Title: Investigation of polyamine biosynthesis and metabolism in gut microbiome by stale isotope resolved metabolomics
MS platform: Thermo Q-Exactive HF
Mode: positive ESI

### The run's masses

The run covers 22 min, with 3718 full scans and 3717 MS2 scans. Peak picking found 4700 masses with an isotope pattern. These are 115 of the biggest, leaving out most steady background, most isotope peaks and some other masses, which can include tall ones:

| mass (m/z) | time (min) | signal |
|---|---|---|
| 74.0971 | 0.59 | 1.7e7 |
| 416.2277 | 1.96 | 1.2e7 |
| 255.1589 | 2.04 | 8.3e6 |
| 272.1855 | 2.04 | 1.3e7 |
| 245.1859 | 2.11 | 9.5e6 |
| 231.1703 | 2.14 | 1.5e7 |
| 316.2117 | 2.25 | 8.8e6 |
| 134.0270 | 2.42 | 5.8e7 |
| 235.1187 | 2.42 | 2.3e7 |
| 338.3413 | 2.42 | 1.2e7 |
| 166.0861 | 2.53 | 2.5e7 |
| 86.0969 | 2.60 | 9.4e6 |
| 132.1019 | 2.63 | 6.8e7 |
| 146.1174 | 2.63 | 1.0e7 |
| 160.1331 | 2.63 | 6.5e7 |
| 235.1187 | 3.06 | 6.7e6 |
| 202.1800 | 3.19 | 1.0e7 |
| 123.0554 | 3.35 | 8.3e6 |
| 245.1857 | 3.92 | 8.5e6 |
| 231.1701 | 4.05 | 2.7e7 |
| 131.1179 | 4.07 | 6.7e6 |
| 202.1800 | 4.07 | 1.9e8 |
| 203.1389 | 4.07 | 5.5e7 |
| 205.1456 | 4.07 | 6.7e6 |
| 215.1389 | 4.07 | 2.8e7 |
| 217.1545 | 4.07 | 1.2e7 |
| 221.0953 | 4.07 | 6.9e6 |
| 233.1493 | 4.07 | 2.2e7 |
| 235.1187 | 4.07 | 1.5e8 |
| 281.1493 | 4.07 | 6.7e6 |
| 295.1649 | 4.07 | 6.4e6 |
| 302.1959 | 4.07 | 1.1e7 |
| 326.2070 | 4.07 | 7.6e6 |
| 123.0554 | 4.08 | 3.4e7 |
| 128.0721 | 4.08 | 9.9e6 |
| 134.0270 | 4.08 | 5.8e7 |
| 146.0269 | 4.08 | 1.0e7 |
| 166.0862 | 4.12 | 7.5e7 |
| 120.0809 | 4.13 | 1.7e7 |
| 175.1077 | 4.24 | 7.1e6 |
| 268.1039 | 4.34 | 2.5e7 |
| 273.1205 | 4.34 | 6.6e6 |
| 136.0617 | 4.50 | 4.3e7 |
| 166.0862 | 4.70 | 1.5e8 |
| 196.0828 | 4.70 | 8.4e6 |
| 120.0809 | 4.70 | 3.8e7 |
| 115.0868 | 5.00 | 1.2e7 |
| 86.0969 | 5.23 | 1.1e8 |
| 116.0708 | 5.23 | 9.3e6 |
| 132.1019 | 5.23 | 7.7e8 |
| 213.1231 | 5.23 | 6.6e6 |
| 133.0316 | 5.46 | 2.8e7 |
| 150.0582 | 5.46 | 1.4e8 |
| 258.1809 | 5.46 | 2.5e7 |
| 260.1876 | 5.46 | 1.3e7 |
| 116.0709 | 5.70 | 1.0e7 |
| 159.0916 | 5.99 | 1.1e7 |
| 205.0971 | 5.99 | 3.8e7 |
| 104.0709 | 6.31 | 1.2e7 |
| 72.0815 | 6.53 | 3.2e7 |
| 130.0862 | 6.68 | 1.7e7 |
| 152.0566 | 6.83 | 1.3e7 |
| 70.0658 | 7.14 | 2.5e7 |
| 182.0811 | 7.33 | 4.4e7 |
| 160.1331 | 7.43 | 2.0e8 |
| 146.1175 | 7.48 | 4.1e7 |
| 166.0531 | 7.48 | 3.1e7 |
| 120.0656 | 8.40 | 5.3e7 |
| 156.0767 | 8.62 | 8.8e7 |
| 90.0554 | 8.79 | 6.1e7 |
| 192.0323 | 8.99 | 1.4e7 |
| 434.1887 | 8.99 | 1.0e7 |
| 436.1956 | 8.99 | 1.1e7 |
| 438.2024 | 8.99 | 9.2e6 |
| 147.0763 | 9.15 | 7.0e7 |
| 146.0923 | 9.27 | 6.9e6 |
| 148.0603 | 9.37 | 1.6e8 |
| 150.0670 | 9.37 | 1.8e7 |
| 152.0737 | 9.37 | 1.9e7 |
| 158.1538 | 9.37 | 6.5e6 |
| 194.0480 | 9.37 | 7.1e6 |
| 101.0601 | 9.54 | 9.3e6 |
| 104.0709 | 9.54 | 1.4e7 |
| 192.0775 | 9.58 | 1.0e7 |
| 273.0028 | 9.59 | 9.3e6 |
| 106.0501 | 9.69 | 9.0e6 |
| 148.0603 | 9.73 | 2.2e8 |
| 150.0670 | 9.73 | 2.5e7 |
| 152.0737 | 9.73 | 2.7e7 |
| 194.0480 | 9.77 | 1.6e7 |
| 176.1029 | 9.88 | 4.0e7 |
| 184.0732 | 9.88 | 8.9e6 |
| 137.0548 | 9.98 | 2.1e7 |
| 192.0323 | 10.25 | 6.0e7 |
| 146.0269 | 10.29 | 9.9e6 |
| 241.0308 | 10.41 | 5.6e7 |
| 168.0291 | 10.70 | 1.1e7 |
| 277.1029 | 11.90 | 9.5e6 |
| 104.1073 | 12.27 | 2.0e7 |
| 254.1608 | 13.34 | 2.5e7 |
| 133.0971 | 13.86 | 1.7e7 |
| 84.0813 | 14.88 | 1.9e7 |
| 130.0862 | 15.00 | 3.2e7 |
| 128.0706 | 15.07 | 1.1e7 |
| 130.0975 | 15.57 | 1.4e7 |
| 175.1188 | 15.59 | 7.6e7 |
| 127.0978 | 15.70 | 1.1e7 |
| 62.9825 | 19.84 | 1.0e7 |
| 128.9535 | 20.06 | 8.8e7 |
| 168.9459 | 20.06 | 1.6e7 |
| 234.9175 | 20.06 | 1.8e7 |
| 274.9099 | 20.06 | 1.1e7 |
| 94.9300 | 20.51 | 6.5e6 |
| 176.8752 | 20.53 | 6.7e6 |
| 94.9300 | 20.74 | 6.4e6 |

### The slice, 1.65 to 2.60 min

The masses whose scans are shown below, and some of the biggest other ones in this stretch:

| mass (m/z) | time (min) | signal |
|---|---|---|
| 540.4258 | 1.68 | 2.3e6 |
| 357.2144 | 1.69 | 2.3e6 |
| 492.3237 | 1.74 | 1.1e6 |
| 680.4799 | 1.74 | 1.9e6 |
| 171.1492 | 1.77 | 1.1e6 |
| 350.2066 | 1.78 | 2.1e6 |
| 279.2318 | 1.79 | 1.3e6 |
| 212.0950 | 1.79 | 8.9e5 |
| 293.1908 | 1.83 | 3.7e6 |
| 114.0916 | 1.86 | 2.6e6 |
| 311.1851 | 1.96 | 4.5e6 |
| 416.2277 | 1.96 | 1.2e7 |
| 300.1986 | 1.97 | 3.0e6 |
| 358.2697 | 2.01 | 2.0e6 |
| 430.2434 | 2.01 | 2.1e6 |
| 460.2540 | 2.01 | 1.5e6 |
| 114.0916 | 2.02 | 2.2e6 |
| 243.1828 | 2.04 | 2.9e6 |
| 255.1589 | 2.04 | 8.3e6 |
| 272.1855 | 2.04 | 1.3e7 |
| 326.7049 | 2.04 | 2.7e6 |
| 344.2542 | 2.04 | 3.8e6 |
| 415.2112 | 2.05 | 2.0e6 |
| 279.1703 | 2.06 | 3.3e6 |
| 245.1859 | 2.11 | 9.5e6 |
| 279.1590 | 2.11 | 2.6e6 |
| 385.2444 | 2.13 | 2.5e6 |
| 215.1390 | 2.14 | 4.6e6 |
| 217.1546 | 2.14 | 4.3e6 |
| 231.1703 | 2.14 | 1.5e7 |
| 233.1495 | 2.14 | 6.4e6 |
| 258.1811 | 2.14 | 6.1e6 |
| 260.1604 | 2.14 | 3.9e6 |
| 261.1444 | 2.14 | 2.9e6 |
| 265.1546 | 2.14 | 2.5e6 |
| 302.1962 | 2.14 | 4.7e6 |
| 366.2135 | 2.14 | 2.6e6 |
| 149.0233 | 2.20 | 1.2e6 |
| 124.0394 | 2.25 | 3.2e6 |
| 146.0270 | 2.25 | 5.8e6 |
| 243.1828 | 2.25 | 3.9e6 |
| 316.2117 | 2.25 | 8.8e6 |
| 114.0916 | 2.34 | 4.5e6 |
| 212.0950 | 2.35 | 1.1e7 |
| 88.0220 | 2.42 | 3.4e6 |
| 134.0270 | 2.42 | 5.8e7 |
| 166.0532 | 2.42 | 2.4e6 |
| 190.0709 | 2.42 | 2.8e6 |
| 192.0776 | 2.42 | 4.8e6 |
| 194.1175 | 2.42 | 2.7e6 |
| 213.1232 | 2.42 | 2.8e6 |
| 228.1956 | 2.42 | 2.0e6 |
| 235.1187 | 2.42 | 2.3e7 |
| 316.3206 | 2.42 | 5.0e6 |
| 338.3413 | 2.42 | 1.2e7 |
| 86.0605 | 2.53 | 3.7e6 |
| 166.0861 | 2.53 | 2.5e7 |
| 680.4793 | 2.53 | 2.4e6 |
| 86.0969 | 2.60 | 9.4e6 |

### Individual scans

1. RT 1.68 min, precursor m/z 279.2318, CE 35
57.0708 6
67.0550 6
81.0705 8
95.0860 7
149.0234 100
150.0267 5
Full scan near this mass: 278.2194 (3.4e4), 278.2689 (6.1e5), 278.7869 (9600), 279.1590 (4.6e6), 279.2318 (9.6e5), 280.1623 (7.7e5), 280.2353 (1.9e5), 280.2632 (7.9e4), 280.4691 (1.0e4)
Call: Composition C18H31O2+; not identified further. Much of the strong signal is not assigned to this ion. The spectrum may be mixed.

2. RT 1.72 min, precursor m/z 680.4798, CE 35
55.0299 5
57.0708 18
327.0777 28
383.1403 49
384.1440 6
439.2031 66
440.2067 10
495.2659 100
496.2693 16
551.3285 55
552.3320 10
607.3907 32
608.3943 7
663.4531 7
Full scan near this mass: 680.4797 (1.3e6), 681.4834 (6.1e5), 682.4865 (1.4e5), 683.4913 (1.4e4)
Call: Composition C42H67NO4P+; not identified further.

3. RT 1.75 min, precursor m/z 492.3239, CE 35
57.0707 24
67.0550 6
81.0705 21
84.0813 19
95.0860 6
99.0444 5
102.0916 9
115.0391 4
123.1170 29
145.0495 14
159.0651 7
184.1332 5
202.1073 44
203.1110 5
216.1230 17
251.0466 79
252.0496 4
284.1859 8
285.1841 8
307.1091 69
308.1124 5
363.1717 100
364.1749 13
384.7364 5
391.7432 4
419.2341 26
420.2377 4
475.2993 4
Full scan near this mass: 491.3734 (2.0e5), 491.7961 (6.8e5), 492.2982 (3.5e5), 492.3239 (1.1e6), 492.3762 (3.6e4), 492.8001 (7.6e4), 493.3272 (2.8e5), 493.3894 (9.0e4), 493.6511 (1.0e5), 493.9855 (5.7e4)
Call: Best ion formula, uncertain: C28H47NO4P+. The spectrum may be mixed.

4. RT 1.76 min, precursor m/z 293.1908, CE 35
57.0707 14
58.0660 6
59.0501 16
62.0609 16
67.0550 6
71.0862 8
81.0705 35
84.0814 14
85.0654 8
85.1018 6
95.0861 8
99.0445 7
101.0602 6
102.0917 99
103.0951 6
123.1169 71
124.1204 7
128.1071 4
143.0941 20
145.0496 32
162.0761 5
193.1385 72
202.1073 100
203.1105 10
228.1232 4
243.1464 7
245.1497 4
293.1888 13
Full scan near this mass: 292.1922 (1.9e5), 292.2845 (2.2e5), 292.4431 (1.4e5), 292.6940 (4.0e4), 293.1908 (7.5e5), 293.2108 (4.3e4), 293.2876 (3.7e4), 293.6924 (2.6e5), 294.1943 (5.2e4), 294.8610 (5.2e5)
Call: Fragments with one fitting formula: 123.1169 C9H15+, 102.0917 C5H12NO+, 101.0602 C5H9O2+, 95.0861 C7H11+, 85.1018 C6H13+, 85.0654 C5H9O+, 84.0814 C5H10N+, 81.0705 C6H9+. No formula scored well. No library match.

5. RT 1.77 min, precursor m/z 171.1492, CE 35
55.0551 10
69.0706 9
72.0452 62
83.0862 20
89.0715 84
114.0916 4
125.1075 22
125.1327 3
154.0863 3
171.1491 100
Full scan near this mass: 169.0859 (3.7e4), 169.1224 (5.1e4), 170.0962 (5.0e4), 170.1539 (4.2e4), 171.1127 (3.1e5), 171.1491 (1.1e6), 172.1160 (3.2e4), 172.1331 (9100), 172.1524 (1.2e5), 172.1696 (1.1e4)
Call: C9H19N2O+; most likely C9H18N2O as [M+H]+. No structure assigned. Estimated probability 0.88.
Chance of each structure for C9H18N2O [M+H]+: 3-Cyclohexyl-1,1-dimethylurea, CN(C)C(=O)NC1CCCCC1 0.27; other 0.73
Annotated peaks: 171.1491: C9H19N2O+ precursor; 125.1075: C7H13N2+ (loss of C2H6O); 114.0916: C6H12NO+ (loss of C3H7N); 89.0715: C3H9N2O+ (loss of C6H10); 83.0862: C6H11+ (loss of C3H8N2O); 72.0452: C3H6NO+ (loss of C6H13N); 69.0706: C5H9+ (loss of C4H10N2O); 55.0551: C4H7+ (loss of C5H12N2O)

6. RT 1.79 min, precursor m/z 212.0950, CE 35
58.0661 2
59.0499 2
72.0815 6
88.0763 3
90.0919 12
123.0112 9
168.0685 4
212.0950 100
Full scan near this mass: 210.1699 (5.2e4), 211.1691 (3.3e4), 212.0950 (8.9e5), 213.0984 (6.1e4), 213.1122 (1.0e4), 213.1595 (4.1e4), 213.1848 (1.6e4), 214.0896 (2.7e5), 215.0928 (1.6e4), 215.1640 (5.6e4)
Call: Composition C7H18NO4S+; not identified further. Estimated probability 1.00. Likely class: Organic sulfonic acids and derivatives.
Annotated peaks: 212.0950: C7H18NO4S+ precursor; 168.0685: C5H14NO3S+ (loss of C2H4O); 123.0112: C3H7O3S+ (loss of C4H11NO); 90.0919: C4H12NO+ (loss of C3H6O3S); 88.0763: C4H10NO+ (loss of C3H8O3S); 72.0815: C4H10N+ (loss of C3H8O4S); 59.0499: C3H7O+ (loss of C4H11NO3S); 58.0661: C3H8N+ (loss of C4H10O4S)

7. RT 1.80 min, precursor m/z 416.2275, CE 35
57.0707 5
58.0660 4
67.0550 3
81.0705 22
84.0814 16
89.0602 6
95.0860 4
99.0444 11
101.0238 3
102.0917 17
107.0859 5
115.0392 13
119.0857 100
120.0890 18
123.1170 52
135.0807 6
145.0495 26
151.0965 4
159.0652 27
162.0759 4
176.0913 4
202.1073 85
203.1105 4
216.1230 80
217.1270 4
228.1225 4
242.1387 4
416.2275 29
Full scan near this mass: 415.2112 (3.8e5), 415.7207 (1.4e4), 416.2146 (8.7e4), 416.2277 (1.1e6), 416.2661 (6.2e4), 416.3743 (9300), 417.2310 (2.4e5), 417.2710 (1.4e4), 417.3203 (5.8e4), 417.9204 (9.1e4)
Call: C20H34NO8+; most likely C20H33NO8 as [M+H]+. No structure assigned. This scan alone may not settle the call. Estimated probability 0.89.
Annotated peaks: 416.2275: C20H34NO8+ precursor; 216.1230: C10H18NO4+; 202.1073: C9H16NO4+; 162.0759: C6H12NO4+; 159.0652: C7H11O4+; 145.0495: C6H9O4+; 135.0807: C9H11O+; 123.1170: C9H15+; 119.0857: C9H11+; 115.0392: C5H7O3+; 107.0859: C8H11+; 102.0917: C5H12NO+; 99.0444: C5H7O2+; 95.0860: C7H11+; 89.0602: C4H9O2+; 84.0814: C5H10N+; 81.0705: C6H9+; 57.0707: C4H9+

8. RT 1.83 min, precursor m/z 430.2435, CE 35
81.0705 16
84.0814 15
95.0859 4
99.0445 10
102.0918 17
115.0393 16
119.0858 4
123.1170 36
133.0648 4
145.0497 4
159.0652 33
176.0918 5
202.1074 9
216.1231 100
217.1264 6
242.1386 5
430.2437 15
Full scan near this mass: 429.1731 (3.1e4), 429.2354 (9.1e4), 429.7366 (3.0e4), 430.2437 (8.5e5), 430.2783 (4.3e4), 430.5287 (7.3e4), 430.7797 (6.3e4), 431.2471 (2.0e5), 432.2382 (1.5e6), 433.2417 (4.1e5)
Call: [M+H]+ of C21H35NO8, probably COC(=O)CCC(=O)OCCN1C(C)(C)CC(OC(=O)CCC(=O)OC)CC1(C)C. Estimated probability 0.77. Likely class: Carboxylic acids and derivatives.
Chance of each structure for C21H35NO8 [M+H]+: COC(=O)CCC(=O)OCCN1C(C)(C)CC(OC(=O)CCC(=O)OC)CC1(C)C 0.77; other 0.23
Annotated peaks: 430.2437: C21H36NO8+ precursor; 242.1386: C12H20NO4+ (loss of C9H16O4); 216.1231: C10H18NO4+; 202.1074: C9H16NO4+; 176.0918: C7H14NO4+; 159.0652: C7H11O4+ (piece *CCOC(=O)CCC(=O)OC); 145.0497: C6H9O4+ (piece *COC(=O)CCC(=O)OC); 133.0648: C9H9O+; 123.1170: C9H15+; 115.0393: C5H7O3+ (piece *C(=O)CCC(=O)OC); 102.0918: C5H12NO+; 99.0445: C5H7O2+; 84.0814: C5H10N+ tetrahydropyridinium (piperidine type); 81.0705: C6H9+

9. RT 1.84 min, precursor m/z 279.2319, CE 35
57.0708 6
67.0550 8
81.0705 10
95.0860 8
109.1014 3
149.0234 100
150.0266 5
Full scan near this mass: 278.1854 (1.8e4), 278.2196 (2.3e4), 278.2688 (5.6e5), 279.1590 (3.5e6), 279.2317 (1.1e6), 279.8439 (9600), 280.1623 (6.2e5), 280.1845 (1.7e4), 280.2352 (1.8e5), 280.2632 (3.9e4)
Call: Composition C18H31O2+; not identified further. Much of the strong signal is not assigned to this ion. The spectrum may be mixed.

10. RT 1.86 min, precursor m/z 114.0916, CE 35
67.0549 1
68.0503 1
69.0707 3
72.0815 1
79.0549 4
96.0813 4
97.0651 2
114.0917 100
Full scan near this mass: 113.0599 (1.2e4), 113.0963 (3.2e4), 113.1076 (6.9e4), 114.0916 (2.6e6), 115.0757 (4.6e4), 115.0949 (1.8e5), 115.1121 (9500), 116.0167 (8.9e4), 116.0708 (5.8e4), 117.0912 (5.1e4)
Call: [M+H]+ of C6H11NO, probably Caprolactam, OC1=NCCCCC1. Estimated probability 0.72.
Chance of each structure for C6H11NO [M+H]+: Caprolactam, OC1=NCCCCC1 0.72; other 0.28
Annotated peaks: 114.0917: C6H12NO+ precursor; 97.0651: C6H9O+ (loss of NH3); 96.0813: C6H10N+ (loss of H2O); 79.0549: C6H7+ (loss of H2O + NH3); 72.0815: C4H10N+ (loss of C2H2O); 69.0707: C5H9+ (loss of CH3NO); 68.0503: C4H6N+ (loss of C2H6O); 67.0549: C5H7+ (loss of CH5NO)

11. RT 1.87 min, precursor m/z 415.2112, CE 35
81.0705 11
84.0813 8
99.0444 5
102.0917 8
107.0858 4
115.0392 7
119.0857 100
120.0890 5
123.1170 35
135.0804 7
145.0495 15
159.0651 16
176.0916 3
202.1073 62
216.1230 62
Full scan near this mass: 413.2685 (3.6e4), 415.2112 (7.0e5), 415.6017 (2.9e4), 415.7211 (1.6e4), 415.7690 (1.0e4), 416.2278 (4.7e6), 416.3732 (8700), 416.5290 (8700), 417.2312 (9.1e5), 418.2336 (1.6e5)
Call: Best ion formula, uncertain: C24H31O6+. Estimated probability 0.81.
Annotated peaks: 159.0651: C7H11O4+; 145.0495: C6H9O4+; 135.0804: C9H11O+; 123.1170: C9H15+; 119.0857: C9H11+; 115.0392: C5H7O3+; 99.0444: C5H7O2+; 81.0705: C6H9+

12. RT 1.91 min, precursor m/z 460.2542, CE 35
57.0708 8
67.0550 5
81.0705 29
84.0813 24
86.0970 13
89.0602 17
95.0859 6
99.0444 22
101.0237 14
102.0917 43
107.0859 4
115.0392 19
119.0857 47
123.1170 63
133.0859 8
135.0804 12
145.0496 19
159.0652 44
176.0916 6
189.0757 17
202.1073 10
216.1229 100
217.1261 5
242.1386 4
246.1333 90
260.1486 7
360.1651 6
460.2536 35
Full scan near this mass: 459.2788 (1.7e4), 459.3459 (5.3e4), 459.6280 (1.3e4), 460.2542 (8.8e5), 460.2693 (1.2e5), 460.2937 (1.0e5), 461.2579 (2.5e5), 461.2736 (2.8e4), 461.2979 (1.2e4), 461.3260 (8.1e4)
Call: C22H38NO9+; most likely C22H37NO9 as [M+H]+. No structure assigned. Estimated probability 0.83.
Chance of each structure for C22H37NO9 [M+H]+: COC(=O)CCC(=O)OC1CC(C)(C)N(CCOC(=O)CCC(=O)OCCO)C(C)(C)C1 (in silico) 0.20; other 0.80
Annotated peaks: 460.2536: C22H38NO9+ precursor; 242.1386: C12H20NO4+; 216.1229: C10H18NO4+; 202.1073: C9H16NO4+; 189.0757: C8H13O5+; 176.0916: C7H14NO4+; 159.0652: C7H11O4+; 145.0496: C6H9O4+; 135.0804: C9H11O+; 133.0859: C6H13O3+; 123.1170: C9H15+; 119.0857: C9H11+; 115.0392: C5H7O3+; 107.0859: C8H11+; 102.0917: C5H12NO+; 101.0237: C4H5O3+; 99.0444: C5H7O2+; 95.0859: C7H11+; 89.0602: C4H9O2+; 86.0970: C5H12N+; 84.0813: C5H10N+; 81.0705: C6H9+; 67.0550: C5H7+; 57.0708: C4H9+

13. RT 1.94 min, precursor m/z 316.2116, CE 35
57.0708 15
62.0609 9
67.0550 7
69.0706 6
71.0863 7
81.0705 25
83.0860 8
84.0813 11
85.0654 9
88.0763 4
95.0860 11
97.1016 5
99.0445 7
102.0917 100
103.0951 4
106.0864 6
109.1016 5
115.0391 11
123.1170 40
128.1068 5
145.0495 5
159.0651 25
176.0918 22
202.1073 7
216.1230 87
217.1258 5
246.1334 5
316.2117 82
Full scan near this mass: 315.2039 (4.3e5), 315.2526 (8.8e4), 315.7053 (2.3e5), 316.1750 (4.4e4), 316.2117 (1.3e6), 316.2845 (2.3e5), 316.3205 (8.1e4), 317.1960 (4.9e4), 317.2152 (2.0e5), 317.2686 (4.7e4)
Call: C16H30NO5+; most likely C16H29NO5 as [M+H]+. No structure assigned. Estimated probability 0.73.
Chance of each structure for C16H29NO5 [M+H]+: COC(=O)CCC(=O)OCCN1C(C)(C)CC(O)CC1(C)C 0.41; other 0.59
Annotated peaks: 316.2117: C16H30NO5+ precursor; 246.1334: C11H20NO5+ (loss of C5H10); 216.1230: C10H18NO4+ (loss of C6H12O); 202.1073: C9H16NO4+ (loss of C7H14O); 176.0918: C7H14NO4+ (loss of C9H16O); 159.0651: C7H11O4+ (loss of C9H19NO); 145.0495: C6H9O4+ (loss of C10H21NO); 128.1068: C7H14NO+ (loss of C9H16O4); 123.1170: C9H15+ (loss of C7H15NO5); 115.0391: C5H7O3+; 109.1016: C8H13+; 106.0864: C4H12NO2+; 102.0917: C5H12NO+; 99.0445: C5H7O2+; 97.1016: C7H13+; 95.0860: C7H11+; 88.0763: C4H10NO+; 85.0654: C5H9O+; 84.0813: C5H10N+; 83.0860: C6H11+; 81.0705: C6H9+; 71.0863: C5H11+; 69.0706: C5H9+; 67.0550: C5H7+; 62.0609: C2H8NO+; 57.0708: C4H9+

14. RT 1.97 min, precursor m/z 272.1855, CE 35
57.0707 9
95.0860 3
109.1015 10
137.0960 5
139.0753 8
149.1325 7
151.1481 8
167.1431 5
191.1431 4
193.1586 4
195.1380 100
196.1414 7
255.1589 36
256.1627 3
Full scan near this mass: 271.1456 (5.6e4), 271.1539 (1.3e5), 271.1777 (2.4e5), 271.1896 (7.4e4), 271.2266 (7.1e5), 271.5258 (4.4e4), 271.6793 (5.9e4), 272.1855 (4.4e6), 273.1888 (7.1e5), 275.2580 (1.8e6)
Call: C14H26NO4+; most likely C14H22O4 as [M+NH4]+. No structure assigned. Estimated probability 0.99.
Chance of each structure for C14H22O4 [M+NH4]+: CCC1(C(C)C)OC(=O)C(=C(C)OC(C)=O)C1C 0.17; CC(C)(C)CC(C)(C)C1=CC(=O)OC1CC(=O)O 0.06; CCC1(CC)OC(=O)C(=C(C)OC(C)=O)C1(C)C 0.05; other 0.72
Annotated peaks: 255.1589: C14H23O4+ (loss of NH3); 195.1380: C12H19O2+ (loss of C2H7NO2); 167.1431: C11H19O+ (loss of C3H7NO3); 151.1481: C11H19+ (loss of C3H7NO4); 149.1325: C11H17+ (loss of C3H9NO4); 139.0753: C8H11O2+ (loss of C6H15NO2); 137.0960: C9H13O+ (loss of C5H13NO3); 109.1015: C8H13+ (loss of C6H13NO4); 57.0707: C4H9+

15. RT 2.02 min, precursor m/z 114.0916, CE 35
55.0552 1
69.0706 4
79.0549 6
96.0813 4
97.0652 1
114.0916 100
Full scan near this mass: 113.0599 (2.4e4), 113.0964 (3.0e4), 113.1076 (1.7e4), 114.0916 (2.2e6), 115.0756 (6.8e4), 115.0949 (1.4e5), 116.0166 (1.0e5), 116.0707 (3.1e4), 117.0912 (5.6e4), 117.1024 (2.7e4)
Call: Likely Caprolactam, OC1=NCCCCC1 or a close isomer (C6H11NO, [M+H]+). Estimated probability 0.74.
Chance of each structure for C6H11NO [M+H]+: Caprolactam, OC1=NCCCCC1 0.36; Cyclohexanone oxime, ON=C1CCCCC1 0.07; other 0.57
Annotated peaks: 114.0916: C6H12NO+ precursor; 97.0652: C6H9O+ (loss of NH3); 96.0813: C6H10N+ (loss of H2O); 79.0549: C6H7+ (loss of H2O + NH3); 69.0706: C5H9+ (loss of CH3NO); 55.0552: C4H7+ (loss of C2H5NO)

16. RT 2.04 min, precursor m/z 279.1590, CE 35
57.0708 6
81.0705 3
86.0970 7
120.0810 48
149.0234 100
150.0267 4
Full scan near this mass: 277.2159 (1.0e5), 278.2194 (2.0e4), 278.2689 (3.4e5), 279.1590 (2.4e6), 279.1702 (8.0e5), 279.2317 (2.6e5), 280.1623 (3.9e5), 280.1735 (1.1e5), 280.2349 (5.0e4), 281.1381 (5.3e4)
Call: Fragments with one fitting formula: 149.0234 C8H5O3+, 120.0810 C8H10N+, 86.0970 C5H12N+. Often a marker: 149.0234 (phthalate), 120.0810 (phenylalanine immonium); isomers are possible. No formula scored well. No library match.

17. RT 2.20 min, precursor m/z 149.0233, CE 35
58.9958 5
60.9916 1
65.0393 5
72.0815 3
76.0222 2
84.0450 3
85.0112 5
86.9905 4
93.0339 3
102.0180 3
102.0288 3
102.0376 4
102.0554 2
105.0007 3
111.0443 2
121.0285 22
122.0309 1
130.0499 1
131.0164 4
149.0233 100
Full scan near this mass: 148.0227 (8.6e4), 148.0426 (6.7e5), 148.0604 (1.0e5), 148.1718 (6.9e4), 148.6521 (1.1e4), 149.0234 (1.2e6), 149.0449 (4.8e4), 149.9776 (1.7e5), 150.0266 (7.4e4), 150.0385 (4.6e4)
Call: Composition C8H5O3+; not identified further.

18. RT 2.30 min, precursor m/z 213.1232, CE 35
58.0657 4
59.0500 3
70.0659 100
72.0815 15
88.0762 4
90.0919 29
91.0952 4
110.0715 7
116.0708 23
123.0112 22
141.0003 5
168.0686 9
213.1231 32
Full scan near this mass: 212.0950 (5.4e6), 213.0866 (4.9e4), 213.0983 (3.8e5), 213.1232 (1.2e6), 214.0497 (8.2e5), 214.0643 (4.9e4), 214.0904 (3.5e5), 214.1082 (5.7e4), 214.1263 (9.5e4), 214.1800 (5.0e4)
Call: Tentatively Pro-Pro, O=C(O)C1CCCN1C(=O)C1CCCN1 or a related isomer (C10H16N2O3, [M+H]+). Estimated probability 0.54. Likely class: Carboxylic acids and derivatives.
Annotated peaks: 213.1231: C10H17N2O3+ precursor; 116.0708: C5H10NO2+ (loss of C5H7NO); 90.0919: C4H12NO+ (loss of C6H5NO2); 72.0815: C4H10N+ (loss of C6H7NO3); 70.0659: C4H8N+ (loss of C6H9NO3); 58.0657: C3H8N+ (loss of C7H9NO3)

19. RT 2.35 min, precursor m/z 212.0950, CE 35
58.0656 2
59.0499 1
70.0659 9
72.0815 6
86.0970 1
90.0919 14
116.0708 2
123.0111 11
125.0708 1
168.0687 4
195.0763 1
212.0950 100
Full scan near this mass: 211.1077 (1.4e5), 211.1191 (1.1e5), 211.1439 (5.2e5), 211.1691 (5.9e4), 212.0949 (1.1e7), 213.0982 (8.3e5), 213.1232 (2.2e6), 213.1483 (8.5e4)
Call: Composition C7H18NO4S+; not identified further. Estimated probability 1.00. Likely class: Organic sulfonic acids and derivatives.
Annotated peaks: 212.0950: C7H18NO4S+ precursor; 168.0687: C5H14NO3S+ (loss of C2H4O); 123.0111: C3H7O3S+ (loss of C4H11NO); 116.0708: C5H10NO2+; 90.0919: C4H12NO+ (loss of C3H6O3S); 86.0970: C5H12N+ (loss of C2H6O4S); 72.0815: C4H10N+ (loss of C3H8O4S); 70.0659: C4H8N+; 59.0499: C3H7O+ (loss of C4H11NO3S); 58.0656: C3H8N+ (loss of C4H10O4S)

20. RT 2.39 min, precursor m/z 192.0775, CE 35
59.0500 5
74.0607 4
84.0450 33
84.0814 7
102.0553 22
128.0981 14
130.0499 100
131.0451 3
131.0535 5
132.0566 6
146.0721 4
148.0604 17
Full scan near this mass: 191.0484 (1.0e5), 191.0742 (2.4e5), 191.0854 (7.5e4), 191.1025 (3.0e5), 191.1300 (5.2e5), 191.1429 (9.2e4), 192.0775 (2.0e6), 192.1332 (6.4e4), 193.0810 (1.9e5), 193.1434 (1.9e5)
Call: Tentatively N-acetyl-dl-glutamic acid, CC(=O)NC(CCC(=O)O)C(=O)O (C7H11NO5, [M+H]+). Estimated probability 0.55. Likely class: Carboxylic acids and derivatives. The selected precursor is its M+2 isotope peak.

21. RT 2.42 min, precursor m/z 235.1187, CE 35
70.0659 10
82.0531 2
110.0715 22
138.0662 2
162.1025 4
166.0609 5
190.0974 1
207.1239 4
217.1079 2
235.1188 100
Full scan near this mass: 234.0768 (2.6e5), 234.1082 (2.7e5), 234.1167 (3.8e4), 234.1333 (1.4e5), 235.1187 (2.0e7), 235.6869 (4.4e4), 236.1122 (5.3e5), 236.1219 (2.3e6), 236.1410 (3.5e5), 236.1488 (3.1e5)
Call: [M+H]+, C11H14N4O2, C1CCN2C(=O)C(Cc3cnc[nH]3)NC(=O)C12, Cyclo(his-pro) [level 2]. Compound class: Organic acids and derivatives > Carboxylic acids and derivatives.
Annotated peaks: 235.1188: C11H15N4O2+ precursor; 207.1239: C10H15N4O+ (loss of CO); 190.0974: C10H12N3O+ (loss of CH3NO); 166.0609: C7H8N3O2+ (loss of C4H7N); 162.1025: C9H12N3+ (loss of C2H3NO2); 138.0662: C6H8N3O+ (loss of C5H7NO); 110.0715: C5H8N3+ (loss of C6H7NO2); 70.0659: C4H8N+ (loss of C7H7N3O2)

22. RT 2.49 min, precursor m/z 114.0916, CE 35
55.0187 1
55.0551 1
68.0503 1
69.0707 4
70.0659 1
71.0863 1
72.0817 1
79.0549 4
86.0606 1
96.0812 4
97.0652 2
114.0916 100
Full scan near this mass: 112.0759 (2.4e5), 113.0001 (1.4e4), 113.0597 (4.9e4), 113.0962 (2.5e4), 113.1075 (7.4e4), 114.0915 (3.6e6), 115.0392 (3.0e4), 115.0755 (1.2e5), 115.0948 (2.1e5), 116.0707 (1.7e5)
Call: Composition C6H12NO+; not identified further. Estimated probability 1.00.
Annotated peaks: 114.0916: C6H12NO+ precursor; 97.0652: C6H9O+ (loss of NH3); 96.0812: C6H10N+ (loss of H2O); 86.0606: C4H8NO+ (loss of C2H4); 79.0549: C6H7+ (loss of H2O + NH3); 72.0817: C4H10N+ (loss of C2H2O); 71.0863: C5H11+ (loss of HNCO); 70.0659: C4H8N+ (loss of C2H4O); 69.0707: C5H9+ (loss of CH3NO); 68.0503: C4H6N+ (loss of C2H6O); 55.0551: C4H7+ (loss of C2H5NO); 55.0187: C3H3O+ (loss of C3H9N)

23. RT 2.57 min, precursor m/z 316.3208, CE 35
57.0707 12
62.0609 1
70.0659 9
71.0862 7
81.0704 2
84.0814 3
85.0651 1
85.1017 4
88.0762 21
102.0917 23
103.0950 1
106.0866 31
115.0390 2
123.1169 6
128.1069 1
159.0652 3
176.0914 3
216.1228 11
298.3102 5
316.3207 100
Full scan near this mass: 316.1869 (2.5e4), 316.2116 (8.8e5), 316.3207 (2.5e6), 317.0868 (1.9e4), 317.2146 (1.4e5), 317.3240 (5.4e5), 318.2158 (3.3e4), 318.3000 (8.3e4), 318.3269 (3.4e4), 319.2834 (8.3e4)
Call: Composition C19H42NO2+; not identified further. Estimated probability 1.00.
Annotated peaks: 316.3207: C19H42NO2+ precursor; 123.1169: C9H15+; 85.1017: C6H13+; 85.0651: C5H9O+; 81.0704: C6H9+; 71.0862: C5H11+; 57.0707: C4H9+

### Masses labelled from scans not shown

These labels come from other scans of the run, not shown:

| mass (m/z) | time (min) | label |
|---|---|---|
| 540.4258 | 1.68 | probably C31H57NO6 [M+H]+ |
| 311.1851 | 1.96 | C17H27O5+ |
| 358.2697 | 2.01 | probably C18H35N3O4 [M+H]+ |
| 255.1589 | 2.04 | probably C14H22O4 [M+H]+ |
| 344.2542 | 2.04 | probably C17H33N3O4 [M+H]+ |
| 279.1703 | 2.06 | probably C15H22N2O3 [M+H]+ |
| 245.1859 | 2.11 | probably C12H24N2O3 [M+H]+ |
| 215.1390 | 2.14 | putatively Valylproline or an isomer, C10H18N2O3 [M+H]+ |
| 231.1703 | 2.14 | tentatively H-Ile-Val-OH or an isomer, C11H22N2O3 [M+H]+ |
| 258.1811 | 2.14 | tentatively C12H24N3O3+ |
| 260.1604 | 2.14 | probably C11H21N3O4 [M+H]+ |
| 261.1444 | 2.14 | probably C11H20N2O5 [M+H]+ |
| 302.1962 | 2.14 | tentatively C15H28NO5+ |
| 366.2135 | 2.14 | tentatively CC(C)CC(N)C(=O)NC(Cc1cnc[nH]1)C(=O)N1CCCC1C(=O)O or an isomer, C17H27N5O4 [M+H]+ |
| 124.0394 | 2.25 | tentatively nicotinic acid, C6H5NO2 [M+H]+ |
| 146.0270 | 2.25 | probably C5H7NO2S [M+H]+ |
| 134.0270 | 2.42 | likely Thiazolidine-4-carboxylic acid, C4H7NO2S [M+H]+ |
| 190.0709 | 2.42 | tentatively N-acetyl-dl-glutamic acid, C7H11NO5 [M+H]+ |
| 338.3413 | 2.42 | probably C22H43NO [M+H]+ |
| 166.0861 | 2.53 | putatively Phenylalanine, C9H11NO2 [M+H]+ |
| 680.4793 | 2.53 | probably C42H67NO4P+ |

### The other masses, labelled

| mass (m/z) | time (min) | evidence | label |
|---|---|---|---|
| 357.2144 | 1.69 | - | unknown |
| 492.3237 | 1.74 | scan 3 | tentatively C28H47NO4P+ (the spectrum may be mixed) |
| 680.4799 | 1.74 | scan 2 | probably C42H67NO4P+ |
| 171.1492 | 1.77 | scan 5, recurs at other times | probably C9H18N2O [M+H]+ (perhaps background, or a peak's tail) |
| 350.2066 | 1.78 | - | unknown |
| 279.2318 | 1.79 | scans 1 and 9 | probably C18H31O2+ (the spectrum may be mixed) |
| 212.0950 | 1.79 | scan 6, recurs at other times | C7H18NO4S+ (perhaps background, or a peak's tail) |
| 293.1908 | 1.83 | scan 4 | unknown |
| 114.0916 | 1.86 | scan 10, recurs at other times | likely Caprolactam, C6H11NO [M+H]+, usually a lab contaminant (perhaps background, or a peak's tail) |
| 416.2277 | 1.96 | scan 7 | probably C20H33NO8 [M+H]+ |
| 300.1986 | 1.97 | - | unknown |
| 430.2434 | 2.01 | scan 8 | likely COC(=O)CCC(=O)OCCN1C(C)(C)CC(OC(=O)CCC(=O)OC)CC1(C)C, C21H35NO8 [M+H]+, usually a lab contaminant |
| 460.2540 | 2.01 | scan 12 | probably C22H37NO9 [M+H]+ |
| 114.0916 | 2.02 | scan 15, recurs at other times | likely Caprolactam or an isomer, C6H11NO [M+H]+, usually a lab contaminant (perhaps background, or a peak's tail) |
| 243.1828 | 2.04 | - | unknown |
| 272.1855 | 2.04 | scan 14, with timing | probably [M+NH4]+ of the molecule that gives 255.1589 (C14H22O4) |
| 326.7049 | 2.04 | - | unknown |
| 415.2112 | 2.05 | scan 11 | tentatively C24H31O6+ |
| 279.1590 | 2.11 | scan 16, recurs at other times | unknown (perhaps background, or a peak's tail) |
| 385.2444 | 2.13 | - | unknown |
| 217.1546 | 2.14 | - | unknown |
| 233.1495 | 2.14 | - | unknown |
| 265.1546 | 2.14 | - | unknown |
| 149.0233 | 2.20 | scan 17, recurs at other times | probably C8H5O3+ (perhaps background, or a peak's tail) |
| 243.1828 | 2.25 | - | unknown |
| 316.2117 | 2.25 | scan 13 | probably C16H29NO5 [M+H]+ |
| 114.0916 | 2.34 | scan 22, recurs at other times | C6H12NO+ (perhaps background, or a peak's tail) |
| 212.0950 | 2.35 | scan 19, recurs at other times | C7H18NO4S+ (perhaps background, or a peak's tail) |
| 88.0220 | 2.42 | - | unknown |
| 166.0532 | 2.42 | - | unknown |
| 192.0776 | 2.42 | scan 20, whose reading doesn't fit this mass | unknown |
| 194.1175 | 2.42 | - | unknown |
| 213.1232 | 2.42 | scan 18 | tentatively Pro-Pro or an isomer, C10H16N2O3 [M+H]+ |
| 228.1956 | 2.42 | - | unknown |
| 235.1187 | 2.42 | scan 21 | putatively Cyclo(his-pro), C11H14N4O2 [M+H]+ |
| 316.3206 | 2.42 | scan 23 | C19H42NO2+ |
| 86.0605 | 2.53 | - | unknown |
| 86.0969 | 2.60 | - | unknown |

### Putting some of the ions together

- At 2.04 min, 2 masses probably come from one molecule, C14H22O4: 255.1589 [M+H]+ and 272.1855 [M+NH4]+.